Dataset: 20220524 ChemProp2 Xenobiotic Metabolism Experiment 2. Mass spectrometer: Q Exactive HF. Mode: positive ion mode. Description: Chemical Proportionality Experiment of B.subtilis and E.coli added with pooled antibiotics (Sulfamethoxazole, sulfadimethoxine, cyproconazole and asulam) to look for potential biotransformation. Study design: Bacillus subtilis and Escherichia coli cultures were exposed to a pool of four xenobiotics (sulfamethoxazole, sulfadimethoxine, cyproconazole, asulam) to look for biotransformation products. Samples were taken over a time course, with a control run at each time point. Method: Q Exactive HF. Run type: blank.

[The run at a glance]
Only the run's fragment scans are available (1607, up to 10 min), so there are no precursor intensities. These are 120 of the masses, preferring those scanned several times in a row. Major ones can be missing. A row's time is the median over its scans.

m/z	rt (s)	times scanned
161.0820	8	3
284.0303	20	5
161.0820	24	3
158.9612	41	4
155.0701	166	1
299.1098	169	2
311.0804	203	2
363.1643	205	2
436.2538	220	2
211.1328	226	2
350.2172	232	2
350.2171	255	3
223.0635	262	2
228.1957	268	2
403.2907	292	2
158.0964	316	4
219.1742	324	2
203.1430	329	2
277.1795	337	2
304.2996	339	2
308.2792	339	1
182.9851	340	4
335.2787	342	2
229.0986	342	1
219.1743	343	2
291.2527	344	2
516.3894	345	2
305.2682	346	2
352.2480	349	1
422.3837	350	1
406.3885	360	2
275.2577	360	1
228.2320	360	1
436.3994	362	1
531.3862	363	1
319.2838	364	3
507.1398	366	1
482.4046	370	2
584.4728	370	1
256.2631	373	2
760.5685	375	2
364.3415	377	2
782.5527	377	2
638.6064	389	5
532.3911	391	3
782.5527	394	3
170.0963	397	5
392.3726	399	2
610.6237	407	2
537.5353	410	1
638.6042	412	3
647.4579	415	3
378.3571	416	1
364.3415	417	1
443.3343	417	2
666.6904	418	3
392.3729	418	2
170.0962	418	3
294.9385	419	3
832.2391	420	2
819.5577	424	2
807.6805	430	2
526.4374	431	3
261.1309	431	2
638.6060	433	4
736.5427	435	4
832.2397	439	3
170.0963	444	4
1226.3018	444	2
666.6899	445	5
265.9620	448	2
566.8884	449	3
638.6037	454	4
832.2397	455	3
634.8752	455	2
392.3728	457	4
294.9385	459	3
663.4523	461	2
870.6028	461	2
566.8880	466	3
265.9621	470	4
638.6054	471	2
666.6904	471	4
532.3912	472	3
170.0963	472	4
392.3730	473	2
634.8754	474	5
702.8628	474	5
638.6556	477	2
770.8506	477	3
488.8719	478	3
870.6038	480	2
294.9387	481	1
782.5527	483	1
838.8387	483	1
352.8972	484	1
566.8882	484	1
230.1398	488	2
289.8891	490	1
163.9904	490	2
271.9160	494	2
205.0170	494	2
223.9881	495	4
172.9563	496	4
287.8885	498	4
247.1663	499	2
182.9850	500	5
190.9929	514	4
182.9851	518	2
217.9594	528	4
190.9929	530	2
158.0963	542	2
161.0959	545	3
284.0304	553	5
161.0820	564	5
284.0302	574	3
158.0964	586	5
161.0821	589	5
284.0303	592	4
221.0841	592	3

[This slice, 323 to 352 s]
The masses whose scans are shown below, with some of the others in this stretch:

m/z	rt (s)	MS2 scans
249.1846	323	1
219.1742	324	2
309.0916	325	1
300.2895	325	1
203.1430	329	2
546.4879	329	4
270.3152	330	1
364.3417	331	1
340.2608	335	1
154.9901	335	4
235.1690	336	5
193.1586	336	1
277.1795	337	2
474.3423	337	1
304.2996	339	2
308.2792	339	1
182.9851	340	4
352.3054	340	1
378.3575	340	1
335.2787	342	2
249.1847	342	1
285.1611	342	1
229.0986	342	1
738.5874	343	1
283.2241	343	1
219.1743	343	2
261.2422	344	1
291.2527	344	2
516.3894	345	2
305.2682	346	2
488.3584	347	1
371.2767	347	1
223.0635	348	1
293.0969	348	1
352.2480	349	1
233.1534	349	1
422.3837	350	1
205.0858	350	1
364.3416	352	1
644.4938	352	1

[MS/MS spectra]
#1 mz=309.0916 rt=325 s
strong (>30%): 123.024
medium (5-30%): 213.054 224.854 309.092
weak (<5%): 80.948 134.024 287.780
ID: Ion formula probably C19H14FO3+. (p = 0.74).
Chance of each structure for C19H13FO3 [M+H]+: (4-fluorophenyl)-[4-(4-hydroxyphenoxy)phenyl]methanone, O=C(c1ccc(F)cc1)c1ccc(Oc2ccc(O)cc2)cc1 0.20; (2-fluorophenyl)-[4-(4-hydroxyphenoxy)phenyl]methanone, O=C(c1ccc(Oc2ccc(O)cc2)cc1)c1ccccc1F 0.05; other 0.75
Peak formulas, by exact mass: m/z 123.024 C7H4FO+; m/z 213.054 C13H9O3+; m/z 309.092 precursor

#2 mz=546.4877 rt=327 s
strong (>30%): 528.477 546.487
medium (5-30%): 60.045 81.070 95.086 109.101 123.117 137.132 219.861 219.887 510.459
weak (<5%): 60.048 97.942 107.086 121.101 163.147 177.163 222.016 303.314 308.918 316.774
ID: Ion formula C35H64NO3+; adduct and structure open. (p = 0.92).
Peak formulas, by exact mass: m/z 60.045 C2H6NO+; m/z 81.070 C6H9+; m/z 95.086 C7H11+; m/z 107.086 C8H11+; m/z 109.101 C8H13+; m/z 121.101 C9H13+; m/z 123.117 C9H15+; m/z 137.132 C10H17+; m/z 177.163 C13H21+; m/z 528.477 C35H62NO2+; m/z 546.487 precursor

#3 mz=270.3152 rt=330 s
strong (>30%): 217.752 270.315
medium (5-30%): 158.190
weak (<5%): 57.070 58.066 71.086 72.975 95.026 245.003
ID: Ion formula C18H40N+; adduct and structure open.

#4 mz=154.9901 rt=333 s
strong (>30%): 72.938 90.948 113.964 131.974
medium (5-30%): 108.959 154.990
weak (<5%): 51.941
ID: Reads as inorganic or metal-containing ion. (p = 0.80)

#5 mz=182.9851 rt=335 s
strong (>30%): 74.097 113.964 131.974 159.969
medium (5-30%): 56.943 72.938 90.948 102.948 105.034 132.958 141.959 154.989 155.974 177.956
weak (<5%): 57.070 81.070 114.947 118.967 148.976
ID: Reads as inorganic or metal-containing ion. (p = 0.80)

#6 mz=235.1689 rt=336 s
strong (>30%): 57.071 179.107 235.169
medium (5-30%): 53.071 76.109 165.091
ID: Tentatively 3,5-Ditert-butyl-4-hydroxybenzaldehyde, CC(C)(C)c1cc(C=O)cc(C(C)(C)C)c1O or a related isomer (C15H22O2, [M+H]+). (p = 0.52).
Chance of each structure for C15H22O2 [M+H]+: 3,5-Ditert-butyl-4-hydroxybenzaldehyde, CC(C)(C)c1cc(C=O)cc(C(C)(C)C)c1O 0.41; 3,5-Di-tert-butylsalicylaldehyde, CC(C)(C)c1cc(C=O)c(O)c(C(C)(C)C)c1 0.10; other 0.49
Peak formulas, by exact mass: m/z 57.071 C4H9+; m/z 165.091 C10H13O2+; m/z 179.107 C11H15O2+; m/z 235.169 precursor

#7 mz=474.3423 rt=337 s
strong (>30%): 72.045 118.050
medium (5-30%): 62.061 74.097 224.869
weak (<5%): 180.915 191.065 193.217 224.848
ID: Candidate ion formulas, none certain: C25H48NO7+, score 0.76. Under C25H48NO7+: fragments: 118.050 C4H8NO3+, 74.097 C4H12N+, 72.045 C3H6NO+, 62.061 C2H8NO+.

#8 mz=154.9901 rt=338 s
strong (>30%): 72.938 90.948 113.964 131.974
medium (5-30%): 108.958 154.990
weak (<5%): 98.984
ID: Reads as inorganic or metal-containing ion. (p = 0.80)

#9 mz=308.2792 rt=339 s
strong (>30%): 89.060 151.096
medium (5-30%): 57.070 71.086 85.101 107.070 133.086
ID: Likely formula C16H34O4 ([M+NH4]+, ion C16H38NO4+). (p = 0.96). Likely class: Organooxygen compounds.
Chance of each structure for C16H34O4 [M+NH4]+: 2-[2-(2-decoxyethoxy)ethoxy]ethanol, CCCCCCCCCCOCCOCCOCCO 0.49; 2-[2-[2-(8-methylnonoxy)ethoxy]ethoxy]ethanol, CC(C)CCCCCCCOCCOCCOCCO 0.14; 2-[2-[2-(3-methylnonoxy)ethoxy]ethoxy]ethanol, CCCCCCC(C)CCOCCOCCOCCO 0.06; 2-[2-[2-(7-methylnonoxy)ethoxy]ethoxy]ethanol, CCC(C)CCCCCCOCCOCCOCCO 0.04; other 0.27
Peak formulas, by exact mass: m/z 57.070 C4H9+; m/z 71.086 C5H11+; m/z 85.101 C6H13+; m/z 107.070 C4H11O3+; m/z 151.096 C6H15O4+

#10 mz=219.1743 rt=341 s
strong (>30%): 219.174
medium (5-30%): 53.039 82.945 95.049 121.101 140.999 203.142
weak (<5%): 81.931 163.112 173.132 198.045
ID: Likely formula C15H22O ([M+H]+, ion C15H23O+). (p = 0.74).
Chance of each structure: Turmerone, CC(C)=CC(=O)CC(C)C1=CCC(C)=CC1 as [M+H]+ 0.35; 3-Hydroxybisabola-1,10-dien-9-one, CC(C)=CC(=O)CC(C)C1C=CC(C)(O)CC1 as [M+H-H2O]+ 0.04; 5-(2,6,6-trimethylcyclohex-2-en-1-yl)cyclohex-2-en-1-one, CC1=CCCC(C)(C)C1C1CC=CC(=O)C1 as [M+H]+ 0.03; other 0.58
Peak formulas, by exact mass: m/z 53.039 C4H5+; m/z 95.049 C6H7O+; m/z 121.101 C9H13+; m/z 163.112 C11H15O+; m/z 203.142 C14H19O+; m/z 219.174 precursor

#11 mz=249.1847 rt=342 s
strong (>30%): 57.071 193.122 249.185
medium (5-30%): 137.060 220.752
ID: [M+H]+ of C16H24O2, probably 3',5'-Bis(tert-butyl)-4'-hydroxyacetophenone, CC(=O)c1cc(C(C)(C)C)c(O)c(C(C)(C)C)c1. (p = 0.76).
Chance of each structure for C16H24O2 [M+H]+: 3',5'-Bis(tert-butyl)-4'-hydroxyacetophenone, CC(=O)c1cc(C(C)(C)C)c(O)c(C(C)(C)C)c1 0.76; 1-(3,5-ditert-butyl-2-hydroxyphenyl)ethanone, CC(=O)c1cc(C(C)(C)C)cc(C(C)(C)C)c1O 0.03; 7-tert-butyl-2,2,8-trimethyl-3,4-dihydrochromen-6-ol, Cc1c2c(cc(O)c1C(C)(C)C)CCC(C)(C)O2 0.03; other 0.18
Peak formulas, by exact mass: m/z 57.071 C4H9+ (piece *C(C)(C)C); m/z 137.060 C8H9O2+; m/z 193.122 C12H17O2+ (piece *c1cc(C(C)=O)cc(C(C)(C)C)c1O); m/z 249.185 precursor

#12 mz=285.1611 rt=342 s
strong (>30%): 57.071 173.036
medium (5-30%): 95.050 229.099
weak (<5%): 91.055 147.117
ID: Likely formula C15H25O3P ([M+H]+, ion C15H26O3P+). (p = 0.97). Likely class: Benzene and substituted derivatives.
Chance of each structure for C15H25O3P [M+H]+: (2,4-ditert-butylphenoxy)-methylphosphinic acid, CC(C)(C)c1ccc(OP(C)(=O)O)c(C(C)(C)C)c1 0.32; (2,4-ditert-butylphenyl) methyl hydrogen phosphite, COP(O)Oc1ccc(C(C)(C)C)cc1C(C)(C)C 0.18; other 0.50
Peak formulas, by exact mass: m/z 57.071 C4H9+; m/z 147.117 C11H15+; m/z 173.036 C7H10O3P+; m/z 229.099 C11H18O3P+

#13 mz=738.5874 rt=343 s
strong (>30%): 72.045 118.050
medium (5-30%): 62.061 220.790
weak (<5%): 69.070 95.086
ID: Candidate ion formulas, none certain: C43H80NO8+, score 0.83. If right, neutral C43H79NO8, [M+H]+. Under C43H80NO8+: assigned product ions: 118.050 C4H8NO3+, 72.045 C3H6NO+, 69.070 C5H9+, 62.061 C2H8NO+.

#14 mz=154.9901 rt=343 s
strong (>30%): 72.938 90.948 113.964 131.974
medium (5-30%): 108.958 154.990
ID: Reads as inorganic or metal-containing ion. (p = 0.80)

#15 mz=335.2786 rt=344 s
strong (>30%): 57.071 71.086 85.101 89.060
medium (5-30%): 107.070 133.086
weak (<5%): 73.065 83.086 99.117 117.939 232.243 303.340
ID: Tentatively 2-[2-[2-(2-decoxyethoxy)ethoxy]ethoxy]ethanol, CCCCCCCCCCOCCOCCOCCOCCO or a related isomer (C18H38O5, [M+H]+). (p = 0.69). Likely class: Organooxygen compounds.
Peak formulas, by exact mass: m/z 57.071 C4H9+; m/z 71.086 C5H11+; m/z 73.065 C4H9O+; m/z 85.101 C6H13+; m/z 107.070 C4H11O3+

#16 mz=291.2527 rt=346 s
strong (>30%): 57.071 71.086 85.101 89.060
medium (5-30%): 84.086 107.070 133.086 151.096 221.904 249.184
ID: Elutes with scan 9, and the two masses fit one molecule, C16H34O4, as [M+NH4]+ there and [M+H]+ here. Tentatively 2-[2-(2-decoxyethoxy)ethoxy]ethanol, CCCCCCCCCCOCCOCCOCCO or a related isomer (C16H34O4, [M+H]+). (p = 0.53). Likely class: Organooxygen compounds.
Peak formulas, by exact mass: m/z 57.071 C4H9+; m/z 71.086 C5H11+; m/z 85.101 C6H13+; m/z 107.070 C4H11O3+; m/z 151.096 C6H15O4+

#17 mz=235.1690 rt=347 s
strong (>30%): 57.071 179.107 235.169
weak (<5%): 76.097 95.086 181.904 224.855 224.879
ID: [M+H]+ of C15H22O2, probably 3,5-Ditert-butyl-4-hydroxybenzaldehyde, CC(C)(C)c1cc(C=O)cc(C(C)(C)C)c1O. (p = 0.87).
Chance of each structure for C15H22O2 [M+H]+: 3,5-Ditert-butyl-4-hydroxybenzaldehyde, CC(C)(C)c1cc(C=O)cc(C(C)(C)C)c1O 0.87; 3,5-Di-tert-butylsalicylaldehyde, CC(C)(C)c1cc(C=O)c(O)c(C(C)(C)C)c1 0.06; other 0.07
Peak formulas, by exact mass: m/z 57.071 C4H9+ (piece *C(C)(C)C); m/z 95.086 C7H11+; m/z 179.107 C11H15O2+ (piece *c1cc(C=O)cc(C(C)(C)C)c1O); m/z 235.169 precursor

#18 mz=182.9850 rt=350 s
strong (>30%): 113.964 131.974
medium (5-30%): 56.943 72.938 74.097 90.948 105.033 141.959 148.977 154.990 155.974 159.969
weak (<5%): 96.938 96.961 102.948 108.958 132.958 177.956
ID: Reads as inorganic or metal-containing ion. (p = 0.80)

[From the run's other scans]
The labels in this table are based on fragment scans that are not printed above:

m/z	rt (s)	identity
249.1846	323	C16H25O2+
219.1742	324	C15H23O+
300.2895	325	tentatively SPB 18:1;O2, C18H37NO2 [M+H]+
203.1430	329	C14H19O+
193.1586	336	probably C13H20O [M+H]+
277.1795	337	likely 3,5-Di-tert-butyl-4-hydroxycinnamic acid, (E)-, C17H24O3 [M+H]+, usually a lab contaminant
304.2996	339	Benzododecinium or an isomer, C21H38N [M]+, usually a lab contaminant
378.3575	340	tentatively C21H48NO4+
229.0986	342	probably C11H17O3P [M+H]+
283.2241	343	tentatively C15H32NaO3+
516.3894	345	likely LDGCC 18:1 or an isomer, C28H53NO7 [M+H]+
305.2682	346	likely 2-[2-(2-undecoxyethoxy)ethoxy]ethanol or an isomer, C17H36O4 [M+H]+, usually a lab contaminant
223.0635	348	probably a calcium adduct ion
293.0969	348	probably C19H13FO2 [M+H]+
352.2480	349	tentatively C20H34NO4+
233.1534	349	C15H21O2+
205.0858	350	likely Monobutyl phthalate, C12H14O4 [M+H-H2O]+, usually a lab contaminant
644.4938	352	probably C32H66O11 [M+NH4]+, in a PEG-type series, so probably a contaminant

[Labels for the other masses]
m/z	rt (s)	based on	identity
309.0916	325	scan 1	tentatively C19H14FO3+
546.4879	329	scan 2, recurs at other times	C35H64NO3+ (perhaps background, or a peak's tail)
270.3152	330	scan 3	probably C18H40N+
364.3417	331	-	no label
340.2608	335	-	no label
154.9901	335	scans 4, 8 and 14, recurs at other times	probably an inorganic or metal-containing ion (perhaps background, or a peak's tail)
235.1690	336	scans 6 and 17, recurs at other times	likely 3,5-Ditert-butyl-4-hydroxybenzaldehyde, C15H22O2 [M+H]+, usually a lab contaminant (perhaps background, or a peak's tail)
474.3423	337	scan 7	no label
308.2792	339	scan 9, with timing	probably [M+NH4]+ of the molecule that gives 291.2527 (tentatively 2-[2-(2-decoxyethoxy)ethoxy]ethanol or an isomer), usually a lab contaminant
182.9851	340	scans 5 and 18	probably an inorganic or metal-containing ion
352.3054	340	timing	probably [M+NH4]+ of the molecule that gives 335.2787 (C18H38O5), usually a lab contaminant
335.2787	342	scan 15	tentatively 2-[2-[2-(2-decoxyethoxy)ethoxy]ethoxy]ethanol or an isomer, C18H38O5 [M+H]+, usually a lab contaminant
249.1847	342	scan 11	likely 3',5'-Bis(tert-butyl)-4'-hydroxyacetophenone, C16H24O2 [M+H]+, usually a lab contaminant
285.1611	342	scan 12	probably C15H25O3P [M+H]+
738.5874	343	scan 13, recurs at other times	no label (perhaps background, or a peak's tail)
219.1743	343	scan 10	probably C15H22O [M+H]+
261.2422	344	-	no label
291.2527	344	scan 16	tentatively 2-[2-(2-decoxyethoxy)ethoxy]ethanol or an isomer, C16H34O4 [M+H]+, usually a lab contaminant
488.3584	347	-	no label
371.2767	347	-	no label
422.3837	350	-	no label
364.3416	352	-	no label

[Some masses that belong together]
- At 342 s, 2 masses probably come from one molecule, tentatively 2-[2-[2-(2-decoxyethoxy)ethoxy]ethoxy]ethanol or an isomer (C18H38O5), usually a lab contaminant: 335.2787 [M+H]+ and 352.3054 [M+NH4]+.
- At 344 s, 2 masses probably come from one molecule, tentatively 2-[2-(2-decoxyethoxy)ethoxy]ethanol or an isomer (C16H34O4), usually a lab contaminant: 291.2527 [M+H]+ and 308.2792 [M+NH4]+.